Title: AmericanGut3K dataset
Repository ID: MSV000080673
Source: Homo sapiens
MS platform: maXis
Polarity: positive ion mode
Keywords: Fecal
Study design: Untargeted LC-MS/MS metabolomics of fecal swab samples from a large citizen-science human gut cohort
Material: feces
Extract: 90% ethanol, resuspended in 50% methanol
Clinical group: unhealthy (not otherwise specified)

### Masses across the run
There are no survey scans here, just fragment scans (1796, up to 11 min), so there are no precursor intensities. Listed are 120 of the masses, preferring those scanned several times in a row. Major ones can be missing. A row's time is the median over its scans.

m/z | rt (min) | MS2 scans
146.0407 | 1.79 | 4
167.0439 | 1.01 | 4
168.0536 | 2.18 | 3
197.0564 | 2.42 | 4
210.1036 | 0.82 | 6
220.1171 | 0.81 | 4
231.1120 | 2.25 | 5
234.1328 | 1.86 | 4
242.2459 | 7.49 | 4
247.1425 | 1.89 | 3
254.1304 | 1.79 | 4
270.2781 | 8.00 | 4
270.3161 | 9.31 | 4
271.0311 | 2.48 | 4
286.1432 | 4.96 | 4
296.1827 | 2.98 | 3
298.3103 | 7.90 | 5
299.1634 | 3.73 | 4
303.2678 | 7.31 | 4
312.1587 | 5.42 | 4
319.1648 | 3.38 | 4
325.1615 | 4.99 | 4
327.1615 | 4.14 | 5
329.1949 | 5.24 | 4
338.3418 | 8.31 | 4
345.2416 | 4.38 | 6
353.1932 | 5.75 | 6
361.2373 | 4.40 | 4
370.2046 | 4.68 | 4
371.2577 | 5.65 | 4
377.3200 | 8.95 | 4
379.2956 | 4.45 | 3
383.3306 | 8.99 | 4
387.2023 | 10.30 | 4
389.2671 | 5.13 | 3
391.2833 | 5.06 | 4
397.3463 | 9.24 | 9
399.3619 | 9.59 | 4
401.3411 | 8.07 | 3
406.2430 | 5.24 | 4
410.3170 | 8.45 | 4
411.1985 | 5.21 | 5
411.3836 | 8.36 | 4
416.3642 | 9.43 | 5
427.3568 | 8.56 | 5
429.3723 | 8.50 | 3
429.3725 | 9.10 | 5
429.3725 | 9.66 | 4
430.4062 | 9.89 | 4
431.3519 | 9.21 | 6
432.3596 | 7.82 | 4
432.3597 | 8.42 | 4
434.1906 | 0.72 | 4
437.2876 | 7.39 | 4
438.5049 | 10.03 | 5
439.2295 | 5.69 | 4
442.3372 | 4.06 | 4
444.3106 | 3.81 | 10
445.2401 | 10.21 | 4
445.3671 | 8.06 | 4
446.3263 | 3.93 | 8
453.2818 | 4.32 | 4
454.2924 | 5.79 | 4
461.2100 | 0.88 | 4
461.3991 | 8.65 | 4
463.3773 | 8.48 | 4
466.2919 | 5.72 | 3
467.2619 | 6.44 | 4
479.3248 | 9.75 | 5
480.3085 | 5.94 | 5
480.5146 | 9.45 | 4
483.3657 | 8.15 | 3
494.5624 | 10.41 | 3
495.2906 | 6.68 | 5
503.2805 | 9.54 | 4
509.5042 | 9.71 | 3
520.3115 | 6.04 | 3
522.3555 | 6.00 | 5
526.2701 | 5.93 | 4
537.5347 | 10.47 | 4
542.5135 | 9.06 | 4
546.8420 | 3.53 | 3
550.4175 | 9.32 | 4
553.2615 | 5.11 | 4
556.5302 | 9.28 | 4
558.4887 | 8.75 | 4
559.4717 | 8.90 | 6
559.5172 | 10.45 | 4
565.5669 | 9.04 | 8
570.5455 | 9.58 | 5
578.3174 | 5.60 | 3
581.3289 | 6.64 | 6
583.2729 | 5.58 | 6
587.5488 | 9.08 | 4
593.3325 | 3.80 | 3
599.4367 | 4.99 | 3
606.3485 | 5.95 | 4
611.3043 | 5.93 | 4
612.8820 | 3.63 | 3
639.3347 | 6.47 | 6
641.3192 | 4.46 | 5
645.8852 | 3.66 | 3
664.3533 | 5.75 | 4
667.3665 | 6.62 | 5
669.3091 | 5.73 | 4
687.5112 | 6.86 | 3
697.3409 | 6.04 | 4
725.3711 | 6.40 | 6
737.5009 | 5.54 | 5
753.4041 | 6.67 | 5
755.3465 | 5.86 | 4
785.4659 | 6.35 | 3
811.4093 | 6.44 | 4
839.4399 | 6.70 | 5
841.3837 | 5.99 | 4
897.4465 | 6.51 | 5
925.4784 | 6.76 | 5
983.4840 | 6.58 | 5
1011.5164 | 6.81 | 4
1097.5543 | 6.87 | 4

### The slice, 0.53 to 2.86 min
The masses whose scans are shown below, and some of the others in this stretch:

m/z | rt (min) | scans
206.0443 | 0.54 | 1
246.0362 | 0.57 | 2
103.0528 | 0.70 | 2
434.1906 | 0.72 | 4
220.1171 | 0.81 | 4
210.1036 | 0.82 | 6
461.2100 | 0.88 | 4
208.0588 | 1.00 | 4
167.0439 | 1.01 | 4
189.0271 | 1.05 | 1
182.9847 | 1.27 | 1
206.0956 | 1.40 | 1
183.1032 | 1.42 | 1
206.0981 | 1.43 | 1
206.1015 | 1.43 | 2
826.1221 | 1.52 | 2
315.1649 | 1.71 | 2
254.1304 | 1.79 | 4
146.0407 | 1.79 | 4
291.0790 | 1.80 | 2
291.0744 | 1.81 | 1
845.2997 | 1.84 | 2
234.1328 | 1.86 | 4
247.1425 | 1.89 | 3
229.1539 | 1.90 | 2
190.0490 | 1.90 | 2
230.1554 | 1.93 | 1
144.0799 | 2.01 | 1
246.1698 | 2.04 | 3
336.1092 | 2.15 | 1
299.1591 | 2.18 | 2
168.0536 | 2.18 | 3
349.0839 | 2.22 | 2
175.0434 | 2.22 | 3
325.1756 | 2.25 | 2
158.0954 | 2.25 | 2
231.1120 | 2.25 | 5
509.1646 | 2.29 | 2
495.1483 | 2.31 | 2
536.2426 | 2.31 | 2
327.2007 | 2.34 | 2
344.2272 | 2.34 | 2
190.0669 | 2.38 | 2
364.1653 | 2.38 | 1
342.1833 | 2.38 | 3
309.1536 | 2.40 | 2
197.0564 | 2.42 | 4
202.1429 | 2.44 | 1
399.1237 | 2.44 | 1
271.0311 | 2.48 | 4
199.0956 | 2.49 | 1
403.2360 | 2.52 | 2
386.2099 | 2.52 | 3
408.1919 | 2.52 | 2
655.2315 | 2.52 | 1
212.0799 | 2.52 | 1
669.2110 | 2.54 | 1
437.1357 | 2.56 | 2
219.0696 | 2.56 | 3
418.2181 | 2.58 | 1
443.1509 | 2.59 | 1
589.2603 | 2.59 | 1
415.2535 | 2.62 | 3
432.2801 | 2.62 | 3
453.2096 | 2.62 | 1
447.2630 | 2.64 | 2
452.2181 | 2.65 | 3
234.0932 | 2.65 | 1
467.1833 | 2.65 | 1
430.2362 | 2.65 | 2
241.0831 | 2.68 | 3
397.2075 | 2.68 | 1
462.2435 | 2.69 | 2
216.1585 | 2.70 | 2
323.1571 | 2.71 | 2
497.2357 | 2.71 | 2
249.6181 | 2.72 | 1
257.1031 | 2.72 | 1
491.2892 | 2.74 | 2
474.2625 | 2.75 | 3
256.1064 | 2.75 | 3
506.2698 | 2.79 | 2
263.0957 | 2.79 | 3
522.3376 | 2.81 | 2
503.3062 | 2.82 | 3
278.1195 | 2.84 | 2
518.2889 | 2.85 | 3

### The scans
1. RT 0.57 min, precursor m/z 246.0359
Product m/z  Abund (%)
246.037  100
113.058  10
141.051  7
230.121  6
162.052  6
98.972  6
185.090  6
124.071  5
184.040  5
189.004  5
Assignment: Tentative composition C10H9NNaO5+. Another ion of the same compound would help confirm this.

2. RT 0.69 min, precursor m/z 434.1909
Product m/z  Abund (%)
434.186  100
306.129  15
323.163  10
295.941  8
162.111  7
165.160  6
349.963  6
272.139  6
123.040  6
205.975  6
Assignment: Tentative composition C25H28N3O2S+. A better scan would help confirm this.

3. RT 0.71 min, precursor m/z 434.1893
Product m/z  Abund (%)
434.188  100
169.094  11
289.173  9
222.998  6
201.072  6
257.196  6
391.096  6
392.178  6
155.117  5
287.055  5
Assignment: Tentative composition C25H28N3O2S+. A better scan would help confirm this.

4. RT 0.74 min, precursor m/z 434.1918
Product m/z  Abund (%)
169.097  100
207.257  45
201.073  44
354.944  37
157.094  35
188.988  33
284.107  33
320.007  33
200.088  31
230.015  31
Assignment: Unassigned.

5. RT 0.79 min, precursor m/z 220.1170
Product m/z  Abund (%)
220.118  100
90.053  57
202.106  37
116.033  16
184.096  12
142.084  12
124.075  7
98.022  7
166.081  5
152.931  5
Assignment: Composition C9H18NO5+; not identified further. A better scan would help confirm this.

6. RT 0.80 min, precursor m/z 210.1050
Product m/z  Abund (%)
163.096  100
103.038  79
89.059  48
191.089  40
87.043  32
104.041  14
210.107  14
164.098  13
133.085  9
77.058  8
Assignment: Unassigned.

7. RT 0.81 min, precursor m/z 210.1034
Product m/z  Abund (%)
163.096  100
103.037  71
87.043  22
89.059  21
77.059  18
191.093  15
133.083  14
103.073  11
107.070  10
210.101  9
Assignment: Not annotated.

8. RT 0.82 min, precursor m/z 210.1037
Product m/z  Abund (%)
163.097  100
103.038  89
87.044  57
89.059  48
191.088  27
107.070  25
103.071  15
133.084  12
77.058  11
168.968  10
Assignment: Unassigned.

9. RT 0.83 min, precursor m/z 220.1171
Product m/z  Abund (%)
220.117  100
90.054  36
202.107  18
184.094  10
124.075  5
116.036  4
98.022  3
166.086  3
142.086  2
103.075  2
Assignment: C9H17NO5, seen as [M+H]+. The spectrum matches pantothenic acid, CC(C)(CO)C(O)C(=O)NCCC(=O)O (MSI level 2).
Annotated peaks: m/z 220.117 C9H18NO5+ (precursor) | m/z 202.107 C9H16NO4+ loss of H2O | m/z 166.086 C9H12NO2+ loss of 3 H2O | m/z 142.086 C7H12NO2+ loss of C2H6O3 | m/z 124.075 C7H10NO+ | m/z 103.075 C5H11O2+ (piece *C(O)C(C)(C)CO) | m/z 90.054 C3H8NO2+

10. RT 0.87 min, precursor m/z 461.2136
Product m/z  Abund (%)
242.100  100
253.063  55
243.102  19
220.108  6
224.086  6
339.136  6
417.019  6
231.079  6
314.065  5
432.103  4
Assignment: Elutes with scan 9, and together they fit one molecule, C9H17NO5, as [M+H]+ there and [2M+Na]+ here. The ion is then C18H34N2NaO10+.
Annotated peaks: m/z 339.136 C10H24N2NaO9+ | m/z 242.100 C9H17NNaO5+

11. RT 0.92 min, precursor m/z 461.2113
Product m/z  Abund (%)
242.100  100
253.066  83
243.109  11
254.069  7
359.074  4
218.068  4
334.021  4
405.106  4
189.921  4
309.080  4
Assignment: Appears at about the same time as scan 9, and together they fit one molecule, C9H17NO5, as [M+H]+ there and [2M+Na]+ here. So this ion is probably C18H34N2NaO10+.
Annotated peaks: m/z 242.100 C9H17NNaO5+

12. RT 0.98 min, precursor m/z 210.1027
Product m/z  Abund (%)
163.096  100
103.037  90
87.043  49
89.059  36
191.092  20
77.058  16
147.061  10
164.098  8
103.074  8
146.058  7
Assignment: Unknown.

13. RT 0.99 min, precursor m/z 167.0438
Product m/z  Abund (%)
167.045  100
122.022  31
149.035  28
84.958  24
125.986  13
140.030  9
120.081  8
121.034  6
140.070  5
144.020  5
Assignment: Precursor loses CH3NO to 122.022.

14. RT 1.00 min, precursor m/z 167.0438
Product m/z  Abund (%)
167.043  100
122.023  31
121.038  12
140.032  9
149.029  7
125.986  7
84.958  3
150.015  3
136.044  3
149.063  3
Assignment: Tentative composition C7H7N2O3+. This spectrum alone may not be enough to confirm it.

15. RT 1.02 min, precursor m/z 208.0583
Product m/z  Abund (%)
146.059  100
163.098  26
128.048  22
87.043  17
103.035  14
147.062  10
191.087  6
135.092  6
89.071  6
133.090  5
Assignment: Low-mass fragments fit 89.071 C3H9N2O+, 87.043 C4H7O2+.

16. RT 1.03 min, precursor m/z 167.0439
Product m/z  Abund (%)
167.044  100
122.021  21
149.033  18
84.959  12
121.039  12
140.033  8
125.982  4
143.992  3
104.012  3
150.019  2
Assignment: Precursor loses H2O to 149.033, HCN to 140.033, CH3NO to 122.021, CH2O2 to 121.039.

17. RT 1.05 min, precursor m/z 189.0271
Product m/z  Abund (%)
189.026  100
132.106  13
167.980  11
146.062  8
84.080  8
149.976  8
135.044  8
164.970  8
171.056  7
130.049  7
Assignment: Tentative composition C7H6N2NaO3+. Another ion of the same compound would help confirm this.

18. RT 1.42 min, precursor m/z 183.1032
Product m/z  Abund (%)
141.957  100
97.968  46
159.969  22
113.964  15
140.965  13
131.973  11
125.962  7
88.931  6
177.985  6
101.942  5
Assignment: Reads as inorganic or metal-containing ion.

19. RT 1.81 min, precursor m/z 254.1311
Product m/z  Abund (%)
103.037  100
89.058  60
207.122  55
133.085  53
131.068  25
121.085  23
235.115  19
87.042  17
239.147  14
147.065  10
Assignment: Reads as magnesium adduct ion (MgC8H21N3O3Na+).

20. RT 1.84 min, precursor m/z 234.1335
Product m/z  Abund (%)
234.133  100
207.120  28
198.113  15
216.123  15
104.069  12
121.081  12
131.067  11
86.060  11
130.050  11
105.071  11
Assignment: Composition C10H20NO5+; not identified further.

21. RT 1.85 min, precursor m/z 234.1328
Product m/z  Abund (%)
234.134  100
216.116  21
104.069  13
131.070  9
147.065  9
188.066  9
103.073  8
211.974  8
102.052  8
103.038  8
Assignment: Tentative composition C10H20NO5+. A better scan would help confirm this.

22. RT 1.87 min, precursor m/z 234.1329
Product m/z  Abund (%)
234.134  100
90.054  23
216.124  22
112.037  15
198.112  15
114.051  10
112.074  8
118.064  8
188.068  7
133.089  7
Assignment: Tentative composition C10H20NO5+.

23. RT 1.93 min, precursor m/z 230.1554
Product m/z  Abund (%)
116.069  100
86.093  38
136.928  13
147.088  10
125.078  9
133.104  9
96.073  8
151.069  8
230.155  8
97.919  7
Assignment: Not annotated.

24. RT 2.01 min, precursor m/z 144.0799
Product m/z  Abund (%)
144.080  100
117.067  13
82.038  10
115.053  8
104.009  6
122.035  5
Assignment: Tentative composition C10H10N+. A better scan would help confirm this.

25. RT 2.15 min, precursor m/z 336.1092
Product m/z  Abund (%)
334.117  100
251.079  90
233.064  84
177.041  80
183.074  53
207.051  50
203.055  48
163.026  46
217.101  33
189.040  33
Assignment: No confident match or formula.

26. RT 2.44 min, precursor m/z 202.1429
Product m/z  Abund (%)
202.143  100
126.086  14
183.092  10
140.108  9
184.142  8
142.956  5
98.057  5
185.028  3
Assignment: Tentative composition C10H20NO3+. A better scan would help confirm this.

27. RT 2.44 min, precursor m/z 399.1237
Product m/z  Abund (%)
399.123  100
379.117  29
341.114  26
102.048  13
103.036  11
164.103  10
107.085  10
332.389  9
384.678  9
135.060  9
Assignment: Precursor loses HF to 379.117. Low-mass fragments fit 107.085 C8H11+.

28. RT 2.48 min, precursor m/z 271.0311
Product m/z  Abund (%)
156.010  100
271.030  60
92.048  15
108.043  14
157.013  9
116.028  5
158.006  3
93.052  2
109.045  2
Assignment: [M+H]+ of sulfamethizole (C9H10N4O2S2); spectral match. c1(C)nnc(NS(=O)(=O)c2ccc(N)cc2)s1.
Annotated peaks: m/z 271.030 C9H11N4O2S2+ (precursor) | m/z 156.010 C6H6NO2S+ (piece *S(=O)(=O)c1ccc(N)cc1) | m/z 116.028 C3H6N3S+ | m/z 108.043 C4H4N4+• | m/z 92.048 C6H6N+ (piece *c1ccc(N)cc1)

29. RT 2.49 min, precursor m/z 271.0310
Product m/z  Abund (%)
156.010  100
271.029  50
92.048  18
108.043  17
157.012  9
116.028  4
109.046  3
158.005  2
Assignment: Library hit: sulfamethizole; C9H10N4O2S2; [M+H]+; c1cc(S(=O)(=O)Nc2nnc(C)s2)ccc1N.
Annotated peaks: m/z 271.029 C9H11N4O2S2+ (precursor) | m/z 116.028 C3H6N3S+ | m/z 108.043 C6H6NO+

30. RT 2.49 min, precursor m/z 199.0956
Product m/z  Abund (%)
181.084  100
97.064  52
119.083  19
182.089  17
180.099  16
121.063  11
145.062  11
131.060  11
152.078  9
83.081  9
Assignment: Precursor loses H2O to 181.084. Low-mass fragments fit 131.060 C8H7N2+.

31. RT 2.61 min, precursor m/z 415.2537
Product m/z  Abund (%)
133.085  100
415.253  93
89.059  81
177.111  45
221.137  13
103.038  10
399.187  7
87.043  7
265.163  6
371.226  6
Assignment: Putatively Nonaethylene glycol (C18H38O10, [M+H]+): O(CCO)CCOCCOCCOCCOCCOCCOCCOCCO.
Annotated peaks: m/z 415.253 C18H39O10+ (precursor) | m/z 371.226 C16H35O9+ loss of C2H4O | m/z 265.163 C12H25O6+ (piece *CCOCCOCCOCCOCCOCCO) | m/z 221.137 C10H21O5+ (piece *CCOCCOCCOCCOCCO) | m/z 177.111 C8H17O4+ (piece *CCOCCOCCOCCO) | m/z 133.085 C6H13O3+ (piece *CCOCCOCCO) | m/z 89.059 C4H9O2+ (piece *CCOCCO) | m/z 87.043 C4H7O2+

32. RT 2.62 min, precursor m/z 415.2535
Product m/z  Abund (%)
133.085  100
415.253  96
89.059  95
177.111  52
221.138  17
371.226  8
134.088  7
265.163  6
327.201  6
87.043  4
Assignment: Putatively Nonaethylene glycol (C18H38O10, [M+H]+): OCCOCCOCCOCCOCCOCCOCCOCCOCCO.
Annotated peaks: m/z 415.253 C18H39O10+ (precursor) | m/z 371.226 C16H35O9+ loss of C2H4O | m/z 327.201 C14H31O8+ (piece *OCCOCCOCCOCCOCCOCCOCCO) | m/z 265.163 C12H25O6+ (piece *CCOCCOCCOCCOCCOCCO) | m/z 221.138 C10H21O5+ (piece *CCOCCOCCOCCOCCO) | m/z 177.111 C8H17O4+ (piece *CCOCCOCCOCCO) | m/z 133.085 C6H13O3+ (piece *CCOCCOCCO) | m/z 89.059 C4H9O2+ (piece *CCOCCO)

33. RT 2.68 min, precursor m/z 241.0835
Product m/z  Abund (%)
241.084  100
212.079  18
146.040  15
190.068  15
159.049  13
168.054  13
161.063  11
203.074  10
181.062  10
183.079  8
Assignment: Precursor loses C2H4O2 to 181.062.

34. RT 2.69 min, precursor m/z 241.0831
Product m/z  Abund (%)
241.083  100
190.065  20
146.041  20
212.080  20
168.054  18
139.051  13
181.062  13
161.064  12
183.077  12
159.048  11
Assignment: Precursor loses C2H4O2 to 181.062.

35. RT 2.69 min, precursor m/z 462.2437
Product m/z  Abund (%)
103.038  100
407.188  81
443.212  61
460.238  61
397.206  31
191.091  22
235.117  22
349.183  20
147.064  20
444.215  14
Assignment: Low-mass fragments fit 103.038 C4H7O3+.

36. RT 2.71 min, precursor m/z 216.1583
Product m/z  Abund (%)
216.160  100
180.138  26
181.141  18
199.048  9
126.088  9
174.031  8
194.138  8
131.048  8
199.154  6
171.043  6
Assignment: Composition C11H22NO3+; not identified further. A better scan would help confirm this.

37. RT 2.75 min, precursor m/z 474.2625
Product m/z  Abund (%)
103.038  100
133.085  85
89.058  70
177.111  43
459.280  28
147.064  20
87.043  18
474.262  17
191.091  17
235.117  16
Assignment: Low-mass fragments fit 89.058 C4H9O2+, 87.043 C4H7O2+. Often a marker: 89.058 (polyethylene glycol unit); isomers are possible. Candidate ion formulas, none certain: C22H40N3O6S+, score 0.30; C25H36N3O6+, score 0.15.

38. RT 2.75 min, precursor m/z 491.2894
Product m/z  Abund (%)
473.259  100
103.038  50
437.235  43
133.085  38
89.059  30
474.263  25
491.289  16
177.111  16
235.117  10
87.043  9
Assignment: Tentative composition C28H44O5P+. This spectrum alone may not be enough to confirm it.

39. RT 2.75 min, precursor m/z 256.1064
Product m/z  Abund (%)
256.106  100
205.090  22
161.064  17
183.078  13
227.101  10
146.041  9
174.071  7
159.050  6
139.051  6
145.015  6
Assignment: No annotation.

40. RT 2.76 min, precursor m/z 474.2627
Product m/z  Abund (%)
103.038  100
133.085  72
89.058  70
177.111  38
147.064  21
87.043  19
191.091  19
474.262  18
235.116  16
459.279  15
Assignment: Low-mass fragments fit 103.038 C4H7O3+. Candidate ion formulas, none certain: C22H40N3O6S+, score 0.21.

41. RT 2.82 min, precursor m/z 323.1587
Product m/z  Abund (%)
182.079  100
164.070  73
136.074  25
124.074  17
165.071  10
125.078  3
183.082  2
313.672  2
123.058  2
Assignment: Tentative composition C16H23N2O5+. A better scan would help confirm this.

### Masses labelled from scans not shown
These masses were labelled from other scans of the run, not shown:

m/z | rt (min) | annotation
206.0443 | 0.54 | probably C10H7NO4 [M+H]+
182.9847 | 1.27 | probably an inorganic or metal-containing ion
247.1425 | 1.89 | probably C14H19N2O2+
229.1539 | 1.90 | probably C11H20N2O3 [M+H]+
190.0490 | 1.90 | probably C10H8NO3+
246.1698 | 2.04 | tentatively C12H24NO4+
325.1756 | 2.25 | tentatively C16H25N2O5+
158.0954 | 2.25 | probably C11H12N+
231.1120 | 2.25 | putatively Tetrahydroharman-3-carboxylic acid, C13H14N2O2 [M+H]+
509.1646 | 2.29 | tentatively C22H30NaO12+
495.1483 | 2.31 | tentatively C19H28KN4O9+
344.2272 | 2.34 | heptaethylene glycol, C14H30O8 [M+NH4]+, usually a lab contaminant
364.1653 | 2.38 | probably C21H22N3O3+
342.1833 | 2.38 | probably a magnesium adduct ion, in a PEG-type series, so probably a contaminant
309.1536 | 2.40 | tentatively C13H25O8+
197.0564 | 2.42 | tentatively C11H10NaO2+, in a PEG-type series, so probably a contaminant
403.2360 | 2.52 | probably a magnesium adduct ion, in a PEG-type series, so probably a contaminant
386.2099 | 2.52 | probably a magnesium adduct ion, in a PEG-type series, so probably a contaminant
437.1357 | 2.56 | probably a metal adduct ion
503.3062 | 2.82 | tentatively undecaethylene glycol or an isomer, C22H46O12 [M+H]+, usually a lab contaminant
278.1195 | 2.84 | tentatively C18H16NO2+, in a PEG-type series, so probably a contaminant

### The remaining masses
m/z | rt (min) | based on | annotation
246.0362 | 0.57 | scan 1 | tentatively C10H9NNaO5+
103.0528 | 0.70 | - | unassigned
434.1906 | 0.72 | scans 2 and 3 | tentatively C25H28N3O2S+
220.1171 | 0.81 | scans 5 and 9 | putatively pantothenic acid, C9H17NO5 [M+H]+
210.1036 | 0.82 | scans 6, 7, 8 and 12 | unassigned
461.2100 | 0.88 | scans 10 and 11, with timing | probably [2M+Na]+ of the molecule that gives 220.1171 (putatively pantothenic acid)
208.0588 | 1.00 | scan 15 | unassigned
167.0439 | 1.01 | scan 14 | tentatively C7H7N2O3+
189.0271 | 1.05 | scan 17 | tentatively C7H6N2NaO3+
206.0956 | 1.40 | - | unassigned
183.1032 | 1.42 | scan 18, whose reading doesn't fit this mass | unassigned
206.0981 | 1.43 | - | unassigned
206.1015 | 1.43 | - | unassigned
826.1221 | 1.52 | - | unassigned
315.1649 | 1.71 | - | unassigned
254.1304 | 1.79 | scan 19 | probably a magnesium adduct ion
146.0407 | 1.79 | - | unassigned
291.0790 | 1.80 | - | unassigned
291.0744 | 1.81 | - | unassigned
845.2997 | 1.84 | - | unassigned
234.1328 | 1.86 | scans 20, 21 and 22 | probably C10H20NO5+
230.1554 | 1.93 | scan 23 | unassigned
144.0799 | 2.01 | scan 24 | tentatively C10H10N+
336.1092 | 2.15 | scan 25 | unassigned
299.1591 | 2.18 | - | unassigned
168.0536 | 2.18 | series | likely an ethoxylated polymer, one of a series 44.026 Da apart in neutral mass
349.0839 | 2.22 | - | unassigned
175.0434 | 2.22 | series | likely an ethoxylated polymer, one of a series 44.026 Da apart in neutral mass
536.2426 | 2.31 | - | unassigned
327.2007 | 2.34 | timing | probably [M+H]+ of the molecule that gives 344.2272 (heptaethylene glycol), usually a lab contaminant
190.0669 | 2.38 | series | likely an ethoxylated polymer, one of a series 44.026 Da apart in neutral mass
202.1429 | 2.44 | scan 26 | tentatively C10H20NO3+
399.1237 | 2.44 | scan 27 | unassigned
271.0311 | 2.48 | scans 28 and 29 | putatively sulfamethizole, C9H10N4O2S2 [M+H]+, often an added standard
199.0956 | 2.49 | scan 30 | unassigned
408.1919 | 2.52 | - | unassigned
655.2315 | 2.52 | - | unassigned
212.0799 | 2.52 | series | likely an ethoxylated polymer, one of a series 44.026 Da apart in neutral mass
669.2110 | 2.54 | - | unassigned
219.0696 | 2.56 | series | likely an ethoxylated polymer, one of a series 44.026 Da apart in neutral mass
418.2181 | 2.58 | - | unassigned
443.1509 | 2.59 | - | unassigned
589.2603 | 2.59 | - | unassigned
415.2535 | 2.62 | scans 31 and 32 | putatively Nonaethylene glycol, C18H38O10 [M+H]+, usually a lab contaminant
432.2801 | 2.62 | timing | probably [M+NH4]+ of the molecule that gives 415.2535 (putatively Nonaethylene glycol), usually a lab contaminant
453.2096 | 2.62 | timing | probably [M+K]+ of the molecule that gives 415.2535 (putatively Nonaethylene glycol), usually a lab contaminant
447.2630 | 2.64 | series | likely an ethoxylated polymer, one of a series 44.026 Da apart in neutral mass
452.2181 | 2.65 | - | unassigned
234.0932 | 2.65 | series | likely an ethoxylated polymer, one of a series 44.026 Da apart in neutral mass
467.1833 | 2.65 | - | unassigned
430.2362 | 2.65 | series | likely an ethoxylated polymer, one of a series 44.026 Da apart in neutral mass
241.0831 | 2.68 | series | likely an ethoxylated polymer, one of a series 44.026 Da apart in neutral mass
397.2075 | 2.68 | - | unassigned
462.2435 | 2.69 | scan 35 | unassigned
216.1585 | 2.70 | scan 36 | probably C11H22NO3+
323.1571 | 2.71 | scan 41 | tentatively C16H23N2O5+
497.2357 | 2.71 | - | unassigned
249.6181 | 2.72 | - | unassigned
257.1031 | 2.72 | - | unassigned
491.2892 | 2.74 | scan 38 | tentatively C28H44O5P+, in a PEG-type series, so probably a contaminant
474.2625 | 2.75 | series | likely an ethoxylated polymer, one of a series 44.026 Da apart in neutral mass
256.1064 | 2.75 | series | likely an ethoxylated polymer, one of a series 44.026 Da apart in neutral mass
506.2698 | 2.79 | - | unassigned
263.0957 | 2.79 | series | likely an ethoxylated polymer, one of a series 44.026 Da apart in neutral mass
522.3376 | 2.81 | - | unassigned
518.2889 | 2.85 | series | likely an ethoxylated polymer, one of a series 44.026 Da apart in neutral mass

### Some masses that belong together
- At 0.81 min, 2 masses probably come from one molecule, putatively pantothenic acid (C9H17NO5): 220.1171 [M+H]+ and 461.2100 [2M+Na]+.
- At 2.34 min, 2 masses probably come from one molecule, heptaethylene glycol (C14H30O8), usually a lab contaminant: 344.2272 [M+NH4]+ and 327.2007 [M+H]+.
- At 2.62 min, 3 masses probably come from one molecule, putatively Nonaethylene glycol (C18H38O10), usually a lab contaminant: 415.2535 [M+H]+, 432.2801 [M+NH4]+ and 453.2096 [M+K]+.